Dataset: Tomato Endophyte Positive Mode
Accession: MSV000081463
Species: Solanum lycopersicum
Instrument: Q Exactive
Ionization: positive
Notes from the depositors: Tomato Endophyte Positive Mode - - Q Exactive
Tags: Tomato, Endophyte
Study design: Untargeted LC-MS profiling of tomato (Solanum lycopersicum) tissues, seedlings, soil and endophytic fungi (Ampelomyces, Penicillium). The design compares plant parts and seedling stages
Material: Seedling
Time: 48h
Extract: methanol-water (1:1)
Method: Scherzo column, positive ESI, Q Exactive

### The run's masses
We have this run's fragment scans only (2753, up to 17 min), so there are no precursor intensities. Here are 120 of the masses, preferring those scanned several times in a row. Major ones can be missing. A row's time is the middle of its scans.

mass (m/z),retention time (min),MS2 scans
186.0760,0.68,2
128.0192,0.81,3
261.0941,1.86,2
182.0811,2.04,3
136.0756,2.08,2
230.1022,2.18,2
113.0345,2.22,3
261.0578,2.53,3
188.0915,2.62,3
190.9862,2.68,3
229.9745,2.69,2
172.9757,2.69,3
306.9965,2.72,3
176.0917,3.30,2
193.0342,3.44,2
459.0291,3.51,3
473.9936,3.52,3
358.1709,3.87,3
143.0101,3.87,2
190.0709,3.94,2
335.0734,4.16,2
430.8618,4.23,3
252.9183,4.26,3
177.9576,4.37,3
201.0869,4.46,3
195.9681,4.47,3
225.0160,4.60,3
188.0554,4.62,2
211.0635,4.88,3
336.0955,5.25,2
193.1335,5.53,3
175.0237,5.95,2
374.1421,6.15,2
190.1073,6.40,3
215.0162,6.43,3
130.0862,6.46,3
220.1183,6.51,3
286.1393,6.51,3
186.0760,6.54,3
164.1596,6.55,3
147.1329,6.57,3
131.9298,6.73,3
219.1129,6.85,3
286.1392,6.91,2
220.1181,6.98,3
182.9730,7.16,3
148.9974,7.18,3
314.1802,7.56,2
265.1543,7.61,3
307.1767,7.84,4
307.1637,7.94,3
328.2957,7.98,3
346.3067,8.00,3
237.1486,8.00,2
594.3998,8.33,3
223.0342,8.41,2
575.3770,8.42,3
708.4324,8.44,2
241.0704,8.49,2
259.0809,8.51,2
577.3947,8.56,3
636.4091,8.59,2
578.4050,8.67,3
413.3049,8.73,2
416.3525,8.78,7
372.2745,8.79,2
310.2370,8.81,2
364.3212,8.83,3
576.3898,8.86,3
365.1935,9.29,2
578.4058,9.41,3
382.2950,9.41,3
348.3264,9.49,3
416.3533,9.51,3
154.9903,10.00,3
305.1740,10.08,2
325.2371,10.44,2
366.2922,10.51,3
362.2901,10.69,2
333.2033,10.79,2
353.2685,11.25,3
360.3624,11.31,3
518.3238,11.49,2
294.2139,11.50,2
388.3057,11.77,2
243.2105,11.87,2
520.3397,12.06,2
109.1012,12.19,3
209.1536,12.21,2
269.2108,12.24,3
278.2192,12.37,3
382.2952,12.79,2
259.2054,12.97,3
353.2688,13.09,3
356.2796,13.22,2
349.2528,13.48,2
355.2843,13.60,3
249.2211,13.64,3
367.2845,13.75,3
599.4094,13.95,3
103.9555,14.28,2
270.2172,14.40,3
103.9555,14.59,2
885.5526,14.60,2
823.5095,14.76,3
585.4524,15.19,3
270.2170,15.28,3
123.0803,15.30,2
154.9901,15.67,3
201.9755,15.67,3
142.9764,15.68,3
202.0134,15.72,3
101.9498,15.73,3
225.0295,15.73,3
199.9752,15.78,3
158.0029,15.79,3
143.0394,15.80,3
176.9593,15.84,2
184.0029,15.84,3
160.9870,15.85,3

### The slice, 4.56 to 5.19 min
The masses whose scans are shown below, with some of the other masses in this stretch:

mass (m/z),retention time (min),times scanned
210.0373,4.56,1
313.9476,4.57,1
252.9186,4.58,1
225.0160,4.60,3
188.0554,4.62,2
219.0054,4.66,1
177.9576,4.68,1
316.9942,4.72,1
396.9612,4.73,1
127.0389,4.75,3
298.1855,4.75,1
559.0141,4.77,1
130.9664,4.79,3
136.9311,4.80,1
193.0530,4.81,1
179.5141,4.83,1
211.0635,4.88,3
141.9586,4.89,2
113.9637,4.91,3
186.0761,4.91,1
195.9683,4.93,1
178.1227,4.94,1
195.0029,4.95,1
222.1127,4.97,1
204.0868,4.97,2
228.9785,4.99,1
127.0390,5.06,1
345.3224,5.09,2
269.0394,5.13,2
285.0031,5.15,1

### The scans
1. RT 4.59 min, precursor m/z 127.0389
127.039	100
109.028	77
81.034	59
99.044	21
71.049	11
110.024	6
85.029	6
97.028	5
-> Composition C6H7O3+; not identified further. Confidence 1.00.
Assigned peaks:
  m/z 71.049 C4H7O+ (loss of C2O2)
  m/z 81.034 C5H5O+ (loss of CH2O2)
  m/z 85.029 C4H5O2+ (loss of C2H2O)
  m/z 97.028 C5H5O2+ (loss of CH2O)
  m/z 99.044 C5H7O2+ (loss of CO)
  m/z 109.028 C6H5O2+ (loss of H2O)
  m/z 127.039 C6H7O3+ precursor

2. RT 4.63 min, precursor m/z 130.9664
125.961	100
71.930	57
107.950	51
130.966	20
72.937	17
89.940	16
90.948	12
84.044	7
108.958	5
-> Likely inorganic or metal-containing ion. Confidence 0.80.

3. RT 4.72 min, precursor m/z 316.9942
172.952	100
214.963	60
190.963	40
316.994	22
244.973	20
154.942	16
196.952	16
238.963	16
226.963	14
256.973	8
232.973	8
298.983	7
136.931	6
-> Likely inorganic or metal-containing ion. Confidence 0.80.

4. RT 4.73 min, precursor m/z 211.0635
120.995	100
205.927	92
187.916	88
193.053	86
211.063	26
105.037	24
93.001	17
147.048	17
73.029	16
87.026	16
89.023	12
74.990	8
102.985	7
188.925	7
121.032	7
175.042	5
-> Ion C7H15O5S+, likely [M+H]+ of C7H14O5S; structure open. Confidence 0.90.
Assigned peaks:
  m/z 73.029 C3H5O2+
  m/z 74.990 C2H3OS+
  m/z 87.026 C4H7S+
  m/z 89.023 C3H5O3+
  m/z 93.001 C2H5O2S+
  m/z 102.985 C3H3O2S+
  m/z 105.037 C4H9OS+
  m/z 120.995 C3H5O3S+ (loss of C4H10O2)
  m/z 121.032 C4H9O2S+ (loss of C3H6O3)
  m/z 147.048 C6H11O2S+ (loss of CH2O2 + H2O)
  m/z 175.042 C7H11O3S+ (loss of 2 H2O)
  m/z 193.053 C7H13O4S+ (loss of H2O)
  m/z 211.063 C7H15O5S+ precursor

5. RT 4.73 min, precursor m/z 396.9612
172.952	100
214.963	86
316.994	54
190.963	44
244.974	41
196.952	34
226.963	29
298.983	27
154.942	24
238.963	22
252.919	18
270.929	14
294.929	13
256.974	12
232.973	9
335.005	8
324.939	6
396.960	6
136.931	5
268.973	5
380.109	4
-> Likely inorganic or metal-containing ion. Confidence 0.80.

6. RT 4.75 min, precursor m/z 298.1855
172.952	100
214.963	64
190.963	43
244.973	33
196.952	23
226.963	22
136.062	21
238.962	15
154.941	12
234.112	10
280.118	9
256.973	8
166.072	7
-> Formula: undetermined. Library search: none.

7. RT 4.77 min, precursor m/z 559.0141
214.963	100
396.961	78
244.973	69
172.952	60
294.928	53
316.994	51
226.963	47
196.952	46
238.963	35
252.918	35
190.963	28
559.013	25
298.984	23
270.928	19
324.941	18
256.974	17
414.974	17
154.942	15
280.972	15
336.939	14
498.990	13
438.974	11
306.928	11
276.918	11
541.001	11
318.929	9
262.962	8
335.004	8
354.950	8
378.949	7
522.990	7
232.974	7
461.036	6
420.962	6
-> Likely inorganic or metal-containing ion. Confidence 0.80.

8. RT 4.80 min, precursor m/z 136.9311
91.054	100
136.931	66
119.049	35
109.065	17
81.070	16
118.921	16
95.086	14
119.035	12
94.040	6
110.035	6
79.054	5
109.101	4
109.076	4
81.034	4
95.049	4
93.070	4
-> Mass differences fit H2O to 118.921. Formula: undetermined. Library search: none.

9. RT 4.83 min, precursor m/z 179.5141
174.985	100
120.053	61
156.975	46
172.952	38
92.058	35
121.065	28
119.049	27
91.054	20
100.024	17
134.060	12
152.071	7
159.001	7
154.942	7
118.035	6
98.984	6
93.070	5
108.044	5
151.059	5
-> Formula: undetermined. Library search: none.

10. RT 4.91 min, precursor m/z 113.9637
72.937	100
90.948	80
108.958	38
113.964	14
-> Probably not a sample metabolite as such: iron adduct ion, FeC2H4NO+. Confidence 0.97.

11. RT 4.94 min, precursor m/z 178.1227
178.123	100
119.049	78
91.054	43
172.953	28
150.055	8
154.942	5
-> Composition C11H16NO+; not identified further. Confidence 1.00.
Assigned peaks:
  m/z 91.054 C7H7+ (loss of C4H9NO)
  m/z 119.049 C8H7O+ (loss of C3H9N)
  m/z 178.123 C11H16NO+ precursor
Chance of each structure for C11H16NO [M]+:
  [(E)-2-(4-hydroxyphenyl)ethenyl]-trimethylazanium, C[N+](C)(C)C=Cc1ccc(O)cc1, p=12%
  trimethyl(phenacyl)azanium, C[N+](C)(C)CC(=O)c1ccccc1, p=10%
  trimethyl-(4-methylbenzoyl)azanium, Cc1ccc(C(=O)[N+](C)(C)C)cc1, p=6%
  (2-formylphenyl)methyl-trimethylazanium, C[N+](C)(C)Cc1ccccc1C=O, p=5%
  none of these, p=67%

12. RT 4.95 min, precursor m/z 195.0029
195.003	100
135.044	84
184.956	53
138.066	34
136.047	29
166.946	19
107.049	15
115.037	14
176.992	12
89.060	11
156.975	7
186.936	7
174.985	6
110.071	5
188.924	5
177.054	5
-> Probably not a sample metabolite as such: calcium adduct ion, CaC7H9NOS+. Confidence 0.55.

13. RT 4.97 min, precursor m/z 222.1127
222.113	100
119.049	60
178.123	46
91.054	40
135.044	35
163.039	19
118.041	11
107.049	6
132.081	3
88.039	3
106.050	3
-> Composition C12H16NO3+; not identified further. Confidence 1.00.
Assigned peaks:
  m/z 88.039 C3H6NO2+
  m/z 91.054 C7H7+
  m/z 106.050 C3H8NO3+
  m/z 107.049 C7H7O+
  m/z 118.041 C8H6O+•
  m/z 119.049 C8H7O+
  m/z 132.081 C9H10N+ (loss of C3H6O3)
  m/z 135.044 C8H7O2+ (loss of C4H9NO)
  m/z 163.039 C9H7O3+ (loss of C3H9N)
  m/z 178.123 C11H16NO+ (loss of CO2)
  m/z 222.113 C12H16NO3+ precursor

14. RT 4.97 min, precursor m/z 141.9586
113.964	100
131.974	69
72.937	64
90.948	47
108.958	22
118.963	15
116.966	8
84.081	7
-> Likely inorganic or metal-containing ion. Confidence 0.80.

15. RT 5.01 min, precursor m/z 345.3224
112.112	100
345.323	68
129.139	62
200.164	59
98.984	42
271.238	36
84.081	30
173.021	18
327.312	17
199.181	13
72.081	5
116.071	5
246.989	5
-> Level 4: C18H40N4O2 | [M+H]+.
Assigned peaks:
  m/z 72.081 C4H10N+
  m/z 84.081 C5H10N+
  m/z 112.112 C7H14N+
  m/z 116.071 C5H10NO2+
  m/z 129.139 C7H17N2+
  m/z 199.181 C11H23N2O+
  m/z 200.164 C11H22NO2+
  m/z 271.238 C15H31N2O2+ (loss of C3H10N2)
  m/z 327.312 C18H39N4O+ (loss of H2O)
  m/z 345.323 C18H41N4O2+ precursor

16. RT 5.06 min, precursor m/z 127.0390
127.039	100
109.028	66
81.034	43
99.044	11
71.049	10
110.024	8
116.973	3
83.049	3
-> Composition C6H7O3+; not identified further. Confidence 1.00.
Assigned peaks:
  m/z 71.049 C4H7O+ (loss of C2O2)
  m/z 81.034 C5H5O+ (loss of CH2O2)
  m/z 83.049 C5H7O+ (loss of CO2)
  m/z 99.044 C5H7O2+ (loss of CO)
  m/z 109.028 C6H5O2+ (loss of H2O)
  m/z 127.039 C6H7O3+ precursor

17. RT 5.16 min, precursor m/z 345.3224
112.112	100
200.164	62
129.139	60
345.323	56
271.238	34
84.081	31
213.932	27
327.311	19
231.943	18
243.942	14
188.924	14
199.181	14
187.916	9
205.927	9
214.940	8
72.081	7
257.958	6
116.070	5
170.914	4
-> Ion C18H41N4O2+, likely [M+H]+ of C18H40N4O2; structure open. A better scan would help confirm this. Confidence 0.74.
Assigned peaks:
  m/z 72.081 C4H10N+
  m/z 84.081 C5H10N+
  m/z 112.112 C7H14N+
  m/z 116.070 C5H10NO2+
  m/z 129.139 C7H17N2+
  m/z 199.181 C11H23N2O+
  m/z 200.164 C11H22NO2+
  m/z 271.238 C15H31N2O2+ (loss of C3H10N2)
  m/z 327.311 C18H39N4O+ (loss of H2O)
  m/z 345.323 C18H41N4O2+ precursor
Chance of each structure for C18H40N4O2 [M+H]+:
  CCCCCC(O)CC(=O)NCCCNCCCCNCCCN (in silico), p=14%
  none of these, p=86%

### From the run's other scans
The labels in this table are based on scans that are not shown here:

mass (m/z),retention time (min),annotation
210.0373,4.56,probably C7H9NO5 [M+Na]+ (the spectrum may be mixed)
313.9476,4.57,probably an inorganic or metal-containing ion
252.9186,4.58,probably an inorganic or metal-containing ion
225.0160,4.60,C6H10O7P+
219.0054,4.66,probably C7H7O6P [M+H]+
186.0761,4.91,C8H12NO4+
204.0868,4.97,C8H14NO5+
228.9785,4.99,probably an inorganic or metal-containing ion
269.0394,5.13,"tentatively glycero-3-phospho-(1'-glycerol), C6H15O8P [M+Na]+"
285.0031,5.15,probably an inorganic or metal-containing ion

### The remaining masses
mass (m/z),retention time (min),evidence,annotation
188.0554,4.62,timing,probably [M+H]+ of the molecule that gives 210.0373 (C7H9NO5)
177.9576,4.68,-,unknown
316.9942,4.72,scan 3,probably an inorganic or metal-containing ion
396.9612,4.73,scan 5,probably an inorganic or metal-containing ion
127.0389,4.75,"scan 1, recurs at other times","C6H7O3+ (perhaps background, or a peak's tail)"
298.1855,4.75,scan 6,unknown
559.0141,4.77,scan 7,probably an inorganic or metal-containing ion
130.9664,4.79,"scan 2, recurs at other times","probably an inorganic or metal-containing ion (perhaps background, or a peak's tail)"
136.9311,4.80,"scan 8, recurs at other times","unknown (perhaps background, or a peak's tail)"
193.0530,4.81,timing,probably [M+H-H2O]+ of the molecule that gives 211.0635 (C7H14O5S)
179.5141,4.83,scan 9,unknown
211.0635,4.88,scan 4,probably C7H14O5S [M+H]+
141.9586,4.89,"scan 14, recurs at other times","probably an inorganic or metal-containing ion (perhaps background, or a peak's tail)"
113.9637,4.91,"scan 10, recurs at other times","probably an iron adduct ion (perhaps background, or a peak's tail)"
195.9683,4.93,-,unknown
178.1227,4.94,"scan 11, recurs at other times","C11H16NO+ (perhaps background, or a peak's tail)"
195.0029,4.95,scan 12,probably a calcium adduct ion
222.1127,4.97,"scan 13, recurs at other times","C12H16NO3+ (perhaps background, or a peak's tail)"
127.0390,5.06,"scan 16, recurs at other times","C6H7O3+ (perhaps background, or a peak's tail)"
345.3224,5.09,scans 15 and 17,probably C18H40N4O2 [M+H]+

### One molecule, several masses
- At 4.56 min, 2 masses probably come from one molecule, C7H9NO5: 210.0373 [M+Na]+ and 188.0554 [M+H]+.
- At 4.88 min, 2 masses probably come from one molecule, C7H14O5S: 211.0635 [M+H]+ and 193.0530 [M+H-H2O]+.